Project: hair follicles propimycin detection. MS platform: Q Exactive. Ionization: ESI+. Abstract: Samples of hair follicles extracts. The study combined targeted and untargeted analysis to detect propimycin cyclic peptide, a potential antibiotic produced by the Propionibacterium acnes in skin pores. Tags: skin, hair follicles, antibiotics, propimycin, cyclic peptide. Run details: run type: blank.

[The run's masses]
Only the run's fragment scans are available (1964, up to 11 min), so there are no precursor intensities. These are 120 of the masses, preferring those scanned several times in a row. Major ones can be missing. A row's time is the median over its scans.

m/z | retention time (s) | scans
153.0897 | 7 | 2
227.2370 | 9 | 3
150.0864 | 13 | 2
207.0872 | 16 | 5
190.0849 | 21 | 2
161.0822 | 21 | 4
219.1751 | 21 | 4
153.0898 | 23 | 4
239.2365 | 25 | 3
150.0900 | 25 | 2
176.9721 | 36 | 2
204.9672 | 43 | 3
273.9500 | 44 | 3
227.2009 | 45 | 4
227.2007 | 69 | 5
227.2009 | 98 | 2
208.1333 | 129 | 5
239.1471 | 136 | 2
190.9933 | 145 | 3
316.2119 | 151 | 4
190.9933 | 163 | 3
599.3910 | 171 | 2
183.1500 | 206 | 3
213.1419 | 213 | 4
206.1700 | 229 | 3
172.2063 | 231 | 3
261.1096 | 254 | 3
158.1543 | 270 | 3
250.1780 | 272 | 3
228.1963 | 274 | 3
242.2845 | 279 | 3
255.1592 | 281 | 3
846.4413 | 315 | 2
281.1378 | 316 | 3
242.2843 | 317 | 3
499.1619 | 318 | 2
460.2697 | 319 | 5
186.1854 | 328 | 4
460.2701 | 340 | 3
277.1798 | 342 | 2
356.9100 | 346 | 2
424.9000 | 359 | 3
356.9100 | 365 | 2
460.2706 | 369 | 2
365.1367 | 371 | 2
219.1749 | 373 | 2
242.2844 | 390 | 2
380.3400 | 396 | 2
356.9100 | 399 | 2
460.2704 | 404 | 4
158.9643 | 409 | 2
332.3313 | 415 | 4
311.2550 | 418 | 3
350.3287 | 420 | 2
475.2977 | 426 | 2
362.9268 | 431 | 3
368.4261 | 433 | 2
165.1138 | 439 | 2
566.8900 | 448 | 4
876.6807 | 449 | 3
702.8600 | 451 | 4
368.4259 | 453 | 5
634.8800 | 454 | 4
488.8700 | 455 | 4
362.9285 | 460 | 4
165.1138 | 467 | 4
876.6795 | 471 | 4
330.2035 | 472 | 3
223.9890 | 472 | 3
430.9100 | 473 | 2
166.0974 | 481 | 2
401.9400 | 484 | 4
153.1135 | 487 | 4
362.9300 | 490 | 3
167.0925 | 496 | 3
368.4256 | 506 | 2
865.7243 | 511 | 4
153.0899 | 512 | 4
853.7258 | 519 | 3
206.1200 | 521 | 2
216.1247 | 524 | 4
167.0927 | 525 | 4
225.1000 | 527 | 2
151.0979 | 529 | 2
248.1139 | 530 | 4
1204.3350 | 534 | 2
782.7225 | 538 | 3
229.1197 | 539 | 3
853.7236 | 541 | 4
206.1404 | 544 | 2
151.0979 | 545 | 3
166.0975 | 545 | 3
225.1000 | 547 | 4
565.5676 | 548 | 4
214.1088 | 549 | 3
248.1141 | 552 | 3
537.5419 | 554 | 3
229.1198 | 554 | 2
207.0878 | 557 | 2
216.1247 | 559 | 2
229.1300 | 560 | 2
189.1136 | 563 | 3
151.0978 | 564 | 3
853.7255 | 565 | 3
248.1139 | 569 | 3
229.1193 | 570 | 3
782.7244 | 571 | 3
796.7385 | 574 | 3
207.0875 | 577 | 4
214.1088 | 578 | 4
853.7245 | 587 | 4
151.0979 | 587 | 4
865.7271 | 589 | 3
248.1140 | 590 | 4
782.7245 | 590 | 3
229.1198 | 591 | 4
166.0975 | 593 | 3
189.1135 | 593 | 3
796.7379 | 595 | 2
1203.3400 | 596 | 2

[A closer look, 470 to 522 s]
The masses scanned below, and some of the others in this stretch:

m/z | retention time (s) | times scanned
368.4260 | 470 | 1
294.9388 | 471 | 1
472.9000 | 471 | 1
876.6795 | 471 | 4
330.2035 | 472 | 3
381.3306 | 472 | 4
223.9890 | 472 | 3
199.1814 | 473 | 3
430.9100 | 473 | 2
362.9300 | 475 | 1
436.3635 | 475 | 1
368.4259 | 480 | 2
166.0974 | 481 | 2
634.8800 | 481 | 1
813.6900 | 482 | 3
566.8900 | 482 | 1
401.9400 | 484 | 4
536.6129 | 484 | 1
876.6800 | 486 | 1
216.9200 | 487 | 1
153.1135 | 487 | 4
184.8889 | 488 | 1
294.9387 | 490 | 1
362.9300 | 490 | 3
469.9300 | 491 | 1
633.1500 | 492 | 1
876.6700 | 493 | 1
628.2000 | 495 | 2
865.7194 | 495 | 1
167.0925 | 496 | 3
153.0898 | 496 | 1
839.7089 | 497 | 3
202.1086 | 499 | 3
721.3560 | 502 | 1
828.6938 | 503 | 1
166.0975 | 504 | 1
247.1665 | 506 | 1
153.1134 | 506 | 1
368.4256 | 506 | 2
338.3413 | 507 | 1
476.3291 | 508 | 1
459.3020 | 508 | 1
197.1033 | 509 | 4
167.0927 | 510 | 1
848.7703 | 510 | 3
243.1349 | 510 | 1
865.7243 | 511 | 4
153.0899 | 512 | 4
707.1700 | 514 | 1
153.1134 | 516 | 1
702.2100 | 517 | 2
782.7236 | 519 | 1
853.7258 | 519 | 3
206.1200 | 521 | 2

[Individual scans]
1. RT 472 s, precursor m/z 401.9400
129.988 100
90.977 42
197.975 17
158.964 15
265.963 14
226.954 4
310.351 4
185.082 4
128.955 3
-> Likely inorganic or metal-containing ion.

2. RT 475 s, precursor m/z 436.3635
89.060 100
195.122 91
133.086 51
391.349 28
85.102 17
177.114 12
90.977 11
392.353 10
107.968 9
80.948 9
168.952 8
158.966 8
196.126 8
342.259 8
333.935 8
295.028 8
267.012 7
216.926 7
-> Candidate ion formulas, none certain: C23H50NO6+, score 0.37. Small ions: 89.060 C4H9O2+, 85.102 C6H13+.

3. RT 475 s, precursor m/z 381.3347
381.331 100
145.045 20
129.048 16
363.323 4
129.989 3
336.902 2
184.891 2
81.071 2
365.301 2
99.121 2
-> Precursor loses H2O to 363.323. Small ions: 81.071 C6H9+.

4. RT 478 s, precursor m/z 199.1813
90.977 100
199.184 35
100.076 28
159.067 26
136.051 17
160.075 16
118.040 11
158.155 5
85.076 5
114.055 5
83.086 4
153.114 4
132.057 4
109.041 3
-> Tentative composition C11H23N2O+. This spectrum alone may not be enough to confirm it. Much of the strong signal is not assigned to this ion.

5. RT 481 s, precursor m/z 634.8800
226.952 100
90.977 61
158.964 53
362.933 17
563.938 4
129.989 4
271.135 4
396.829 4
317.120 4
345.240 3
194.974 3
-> Likely salt cluster ion.

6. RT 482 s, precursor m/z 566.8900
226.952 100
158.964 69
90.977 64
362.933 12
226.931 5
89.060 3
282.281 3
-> Likely salt cluster ion.

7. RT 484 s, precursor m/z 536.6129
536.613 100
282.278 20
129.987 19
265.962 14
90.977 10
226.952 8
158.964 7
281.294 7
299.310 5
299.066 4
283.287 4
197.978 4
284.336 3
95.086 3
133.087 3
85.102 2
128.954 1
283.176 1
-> Small ions: 95.086 C7H11+, 85.102 C6H13+.

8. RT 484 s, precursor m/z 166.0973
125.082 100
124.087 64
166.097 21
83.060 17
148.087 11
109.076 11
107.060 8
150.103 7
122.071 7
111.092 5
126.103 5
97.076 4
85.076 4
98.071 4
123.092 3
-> Ion C8H12N3O+, likely [M+H]+ of C8H11N3O; structure open.
Structure candidates for C8H11N3O [M+H]+, most likely first:
N-(2,5-dimethylpyrimidin-4-yl)acetamide, CC(=O)Nc1nc(C)ncc1C (in silico) 9%
CC(=O)Nc1cnc(C)nc1C (in silico) 4%
CC(=O)Nc1nc(C)cnc1C (in silico) 4%
other 83%
Peak assignments:
166.097 = C8H12N3O+ (precursor)
148.087 = C8H10N3+ (loss of H2O)
124.087 = C6H10N3+ (loss of C2H2O)
122.071 = C6H8N3+ (loss of C2H4O)
111.092 = C6H11N2+ (loss of C2HNO)
109.076 = C6H9N2+ (loss of C2H3NO)
107.060 = C6H7N2+ (loss of C2H5NO)
83.060 = C4H7N2+ (loss of C4H5NO)

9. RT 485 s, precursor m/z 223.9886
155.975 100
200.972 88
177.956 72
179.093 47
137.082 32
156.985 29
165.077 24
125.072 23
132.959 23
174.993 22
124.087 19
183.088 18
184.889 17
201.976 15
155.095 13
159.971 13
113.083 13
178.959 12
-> Likely inorganic or metal-containing ion.

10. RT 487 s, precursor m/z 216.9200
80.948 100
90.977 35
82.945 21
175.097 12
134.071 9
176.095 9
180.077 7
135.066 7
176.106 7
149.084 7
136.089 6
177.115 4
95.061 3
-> Likely inorganic or metal-containing ion.

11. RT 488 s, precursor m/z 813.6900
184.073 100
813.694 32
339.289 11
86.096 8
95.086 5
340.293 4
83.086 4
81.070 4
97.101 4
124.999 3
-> Lipid: SM 42:2;O2 (C47H93N2O6P, [M+H]+).
Peak assignments:
813.694 = C47H94N2O6P+ (precursor)
184.073 = C5H15NO4P+
95.086 = C7H11+
86.096 = C5H12N+
83.086 = C6H11+
81.070 = C6H9+

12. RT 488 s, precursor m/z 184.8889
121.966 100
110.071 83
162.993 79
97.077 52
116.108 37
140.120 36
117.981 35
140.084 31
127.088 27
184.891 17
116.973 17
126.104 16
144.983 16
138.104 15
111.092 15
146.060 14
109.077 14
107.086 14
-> Unassigned.

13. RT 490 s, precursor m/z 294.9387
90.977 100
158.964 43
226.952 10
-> Likely salt cluster ion.

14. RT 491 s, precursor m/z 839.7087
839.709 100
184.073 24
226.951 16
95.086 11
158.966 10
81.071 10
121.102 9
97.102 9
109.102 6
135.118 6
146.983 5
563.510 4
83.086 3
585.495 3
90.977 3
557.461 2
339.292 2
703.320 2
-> Small ions: 135.118 C10H15+, 121.102 C9H13+, 109.102 C8H13+, 97.102 C7H13+, 95.086 C7H11+, 83.086 C6H11+, 81.071 C6H9+.

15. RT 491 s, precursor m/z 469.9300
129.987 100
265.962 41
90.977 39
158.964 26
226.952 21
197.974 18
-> Likely inorganic or metal-containing ion.

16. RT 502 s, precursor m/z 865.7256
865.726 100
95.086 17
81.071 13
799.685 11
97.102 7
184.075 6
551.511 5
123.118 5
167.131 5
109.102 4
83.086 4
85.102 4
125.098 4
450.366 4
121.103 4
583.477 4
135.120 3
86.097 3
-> Small ions: 123.118 C9H15+, 121.103 C9H13+, 109.102 C8H13+, 97.102 C7H13+, 95.086 C7H11+, 86.097 C5H12N+, 85.102 C6H13+, 83.086 C6H11+, 81.071 C6H9+.

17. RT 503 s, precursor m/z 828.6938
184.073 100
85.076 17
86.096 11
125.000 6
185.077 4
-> Likely the lipid SM 42:3;O2 (C47H91N2O6P, [M+NH4]+). Another ion of the same compound would help confirm this.
Peak assignments:
86.096 = C5H12N+
85.076 = C4H9N2+

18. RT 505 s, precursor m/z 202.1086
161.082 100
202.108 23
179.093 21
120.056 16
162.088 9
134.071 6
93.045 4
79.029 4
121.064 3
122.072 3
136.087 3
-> Ion formula C10H12N5+; adduct and structure open.
Peak assignments:
202.108 = C10H12N5+ (precursor)
161.082 = C8H9N4+ (loss of C2H3N)
134.071 = C7H8N3+ (loss of C3H4N2)
120.056 = C6H6N3+ (loss of C4H6N2)
93.045 = C5H5N2+

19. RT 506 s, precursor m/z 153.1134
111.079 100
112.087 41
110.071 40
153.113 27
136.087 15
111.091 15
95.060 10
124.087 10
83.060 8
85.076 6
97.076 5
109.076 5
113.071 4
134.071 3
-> Ion formula C7H13N4+; adduct and structure open.
Peak assignments:
153.113 = C7H13N4+ (precursor)
136.087 = C7H10N3+ (loss of NH3)
124.087 = C6H10N3+ (loss of CH3N)
112.087 = C5H10N3+ (loss of C2H3N)
111.091 = C6H11N2+ (loss of CH2N2)
110.071 = C5H8N3+ (loss of C2H5N)
109.076 = C6H9N2+ (loss of CH4N2)
97.076 = C5H9N2+ (loss of C2H4N2)
95.060 = C5H7N2+ (loss of C2H6N2)
85.076 = C4H9N2+ (loss of C3H4N2)
83.060 = C4H7N2+ (loss of C3H6N2)

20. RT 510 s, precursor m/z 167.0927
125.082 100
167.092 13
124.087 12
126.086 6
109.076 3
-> Ion C7H11N4O+, likely [M+H]+ of C7H10N4O; structure open. Likely class: Organonitrogen compounds.
Structure candidates for C7H10N4O [M+H]+, most likely first:
CC(=O)Nc1nc(C)nc(C)n1 (in silico) 6%
CC(=O)Nc1nnc(C)c(C)n1 (in silico) 5%
N-[6-(methylamino)pyrimidin-4-yl]acetamide, CNc1cc(NC(C)=O)ncn1 4%
other 85%
Peak assignments:
167.092 = C7H11N4O+ (precursor)
125.082 = C5H9N4+ (loss of C2H2O)
124.087 = C6H10N3+ (loss of HNCO)

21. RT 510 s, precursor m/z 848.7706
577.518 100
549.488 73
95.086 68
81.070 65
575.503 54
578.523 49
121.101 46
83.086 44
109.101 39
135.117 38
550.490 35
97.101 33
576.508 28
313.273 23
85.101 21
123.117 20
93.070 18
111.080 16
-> triacylglycerol; TG 50:2; C53H98O6; [M+NH4]+.
Peak assignments:
577.518 = C37H69O4+
575.503 = C37H67O4+
549.488 = C35H65O4+
313.273 = C19H37O3+
135.117 = C10H15+
123.117 = C9H15+
121.101 = C9H13+
111.080 = C7H11O+
109.101 = C8H13+
97.101 = C7H13+
95.086 = C7H11+
93.070 = C7H9+
85.101 = C6H13+
83.086 = C6H11+
81.070 = C6H9+

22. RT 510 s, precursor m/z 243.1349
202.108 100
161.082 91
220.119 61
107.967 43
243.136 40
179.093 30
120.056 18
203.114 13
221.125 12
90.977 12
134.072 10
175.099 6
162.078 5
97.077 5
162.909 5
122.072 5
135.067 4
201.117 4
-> Ion formula C12H15N6+; adduct and structure open. Another ion of the same compound would help confirm this.
Peak assignments:
243.136 = C12H15N6+ (precursor)
202.108 = C10H12N5+ (loss of C2H3N)
175.099 = C9H11N4+ (loss of C3H4N2)
162.078 = C7H8N5+ (loss of C5H7N)
161.082 = C8H9N4+ (loss of C4H6N2)
135.067 = C6H7N4+
134.072 = C7H8N3+
122.072 = C6H8N3+
120.056 = C6H6N3+
97.077 = C5H9N2+

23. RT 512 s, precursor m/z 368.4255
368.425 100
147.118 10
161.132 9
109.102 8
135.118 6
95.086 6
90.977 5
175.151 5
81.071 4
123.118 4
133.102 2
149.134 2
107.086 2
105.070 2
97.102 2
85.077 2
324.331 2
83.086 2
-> Tentative composition C25H54N+. This spectrum alone may not be enough to confirm it.

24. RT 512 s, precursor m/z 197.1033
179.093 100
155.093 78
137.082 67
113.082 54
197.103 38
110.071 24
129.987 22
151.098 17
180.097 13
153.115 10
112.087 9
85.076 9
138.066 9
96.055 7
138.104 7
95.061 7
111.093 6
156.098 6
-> Ion C8H13N4O2+, likely [M+H]+ of C8H12N4O2; structure open.
Peak assignments:
197.103 = C8H13N4O2+ (precursor)
179.093 = C8H11N4O+ (loss of H2O)
155.093 = C6H11N4O+ (loss of C2H2O)
153.115 = C7H13N4+ (loss of CO2)
151.098 = C7H11N4+ (loss of CH2O2)
138.104 = C7H12N3+ (loss of CHNO2)
138.066 = C6H8N3O+ (loss of C2H5NO)
137.082 = C6H9N4+ (loss of C2H4O2)
113.082 = C4H9N4+ (loss of C4H4O2)
112.087 = C5H10N3+ (loss of C3H3NO2)
111.093 = C6H11N2+ (loss of C2H2N2O2)
110.071 = C5H8N3+ (loss of C3H5NO2)
96.055 = C4H6N3+
95.061 = C5H7N2+
85.076 = C4H9N2+

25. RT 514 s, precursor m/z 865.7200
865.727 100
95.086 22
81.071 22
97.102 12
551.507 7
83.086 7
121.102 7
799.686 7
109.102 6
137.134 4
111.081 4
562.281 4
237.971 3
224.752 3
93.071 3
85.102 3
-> Tentative composition C54H98NaO6+.
Peak assignments:
865.727 = C54H98NaO6+ (precursor)
137.134 = C10H17+
121.102 = C9H13+
111.081 = C7H11O+
109.102 = C8H13+
97.102 = C7H13+
95.086 = C7H11+
93.071 = C7H9+
85.102 = C6H13+
83.086 = C6H11+
81.071 = C6H9+

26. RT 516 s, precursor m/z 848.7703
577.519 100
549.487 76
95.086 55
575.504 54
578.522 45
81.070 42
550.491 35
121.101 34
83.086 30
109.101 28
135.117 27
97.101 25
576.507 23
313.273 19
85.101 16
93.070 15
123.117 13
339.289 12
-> [M+NH4]+ of TG 50:2, C53H98O6 (rule-based lipid annotation).
Peak assignments:
577.519 = C37H69O4+
575.504 = C37H67O4+
549.487 = C35H65O4+
339.289 = C21H39O3+
313.273 = C19H37O3+
135.117 = C10H15+
123.117 = C9H15+
121.101 = C9H13+
109.101 = C8H13+
97.101 = C7H13+
95.086 = C7H11+
93.070 = C7H9+
85.101 = C6H13+
83.086 = C6H11+
81.070 = C6H9+

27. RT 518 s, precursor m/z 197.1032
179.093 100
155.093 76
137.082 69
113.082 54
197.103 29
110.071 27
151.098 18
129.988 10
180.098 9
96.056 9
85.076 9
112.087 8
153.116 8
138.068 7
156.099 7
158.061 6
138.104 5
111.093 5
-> Ion C8H13N4O2+, likely [M+H]+ of C8H12N4O2; structure open.
Peak assignments:
197.103 = C8H13N4O2+ (precursor)
179.093 = C8H11N4O+ (loss of H2O)
155.093 = C6H11N4O+ (loss of C2H2O)
151.098 = C7H11N4+ (loss of CH2O2)
138.104 = C7H12N3+ (loss of CHNO2)
137.082 = C6H9N4+ (loss of C2H4O2)
113.082 = C4H9N4+ (loss of C4H4O2)
112.087 = C5H10N3+ (loss of C3H3NO2)
111.093 = C6H11N2+ (loss of C2H2N2O2)
110.071 = C5H8N3+ (loss of C3H5NO2)
96.056 = C4H6N3+
85.076 = C4H9N2+

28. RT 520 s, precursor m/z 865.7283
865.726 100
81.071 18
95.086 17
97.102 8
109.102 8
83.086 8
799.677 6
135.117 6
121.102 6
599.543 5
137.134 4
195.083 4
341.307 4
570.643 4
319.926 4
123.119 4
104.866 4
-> Tentative composition C54H98NaO6+.
Peak assignments:
865.726 = C54H98NaO6+ (precursor)
341.307 = C21H41O3+
137.134 = C10H17+
135.117 = C10H15+
121.102 = C9H13+
109.102 = C8H13+
97.102 = C7H13+
95.086 = C7H11+
83.086 = C6H11+
81.071 = C6H9+

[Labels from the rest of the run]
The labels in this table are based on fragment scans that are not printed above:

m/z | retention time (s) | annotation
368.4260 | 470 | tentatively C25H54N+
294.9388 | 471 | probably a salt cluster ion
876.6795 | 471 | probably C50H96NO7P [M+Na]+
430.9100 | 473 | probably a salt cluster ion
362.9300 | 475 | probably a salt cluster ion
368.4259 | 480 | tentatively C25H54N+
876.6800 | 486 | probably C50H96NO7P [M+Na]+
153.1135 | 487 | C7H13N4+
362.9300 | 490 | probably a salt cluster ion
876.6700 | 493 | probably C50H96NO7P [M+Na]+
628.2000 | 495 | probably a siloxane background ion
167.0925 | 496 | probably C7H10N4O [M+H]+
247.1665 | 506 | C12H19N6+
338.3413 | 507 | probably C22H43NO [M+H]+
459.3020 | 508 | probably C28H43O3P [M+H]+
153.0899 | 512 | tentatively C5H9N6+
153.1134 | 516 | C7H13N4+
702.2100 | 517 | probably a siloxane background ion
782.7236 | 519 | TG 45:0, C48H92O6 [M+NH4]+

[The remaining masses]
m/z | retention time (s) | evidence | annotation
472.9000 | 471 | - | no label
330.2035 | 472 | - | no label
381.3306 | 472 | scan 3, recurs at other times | no label (perhaps background, or a peak's tail)
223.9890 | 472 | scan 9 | probably an inorganic or metal-containing ion
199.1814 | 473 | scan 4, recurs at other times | tentatively C11H23N2O+ (the spectrum may be mixed) (perhaps background, or a peak's tail)
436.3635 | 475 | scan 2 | no label
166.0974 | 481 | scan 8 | probably C8H11N3O [M+H]+
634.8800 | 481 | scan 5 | probably a salt cluster ion
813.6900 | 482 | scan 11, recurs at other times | SM 42:2;O2, C47H93N2O6P [M+H]+ (perhaps background, or a peak's tail)
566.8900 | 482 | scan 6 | probably a salt cluster ion
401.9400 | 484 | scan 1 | probably an inorganic or metal-containing ion
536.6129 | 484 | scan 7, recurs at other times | no label (perhaps background, or a peak's tail)
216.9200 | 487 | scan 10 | probably an inorganic or metal-containing ion
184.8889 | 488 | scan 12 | no label
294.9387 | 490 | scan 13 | probably a salt cluster ion
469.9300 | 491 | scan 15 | probably an inorganic or metal-containing ion
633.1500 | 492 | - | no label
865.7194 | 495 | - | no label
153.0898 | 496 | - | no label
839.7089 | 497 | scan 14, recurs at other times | no label (perhaps background, or a peak's tail)
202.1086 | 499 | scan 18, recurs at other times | C10H12N5+ (perhaps background, or a peak's tail)
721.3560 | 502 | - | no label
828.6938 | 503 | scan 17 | likely SM 42:3;O2, C47H91N2O6P [M+NH4]+
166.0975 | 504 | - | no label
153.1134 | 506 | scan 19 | C7H13N4+
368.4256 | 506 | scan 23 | tentatively C25H54N+
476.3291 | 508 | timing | probably [M+NH4]+ of the molecule that gives 459.3020 (C28H43O3P)
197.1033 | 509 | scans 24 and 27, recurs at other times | probably C8H12N4O2 [M+H]+ (perhaps background, or a peak's tail)
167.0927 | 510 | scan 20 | probably C7H10N4O [M+H]+
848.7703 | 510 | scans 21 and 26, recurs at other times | TG 50:2, C53H98O6 [M+NH4]+ (perhaps background, or a peak's tail)
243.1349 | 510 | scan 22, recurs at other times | probably C12H15N6+ (perhaps background, or a peak's tail)
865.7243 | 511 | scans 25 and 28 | tentatively C54H98NaO6+
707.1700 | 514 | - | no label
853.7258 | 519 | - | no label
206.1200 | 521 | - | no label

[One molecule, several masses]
- At 508 s, 2 masses probably come from one molecule, C28H43O3P: 459.3020 [M+H]+ and 476.3291 [M+NH4]+.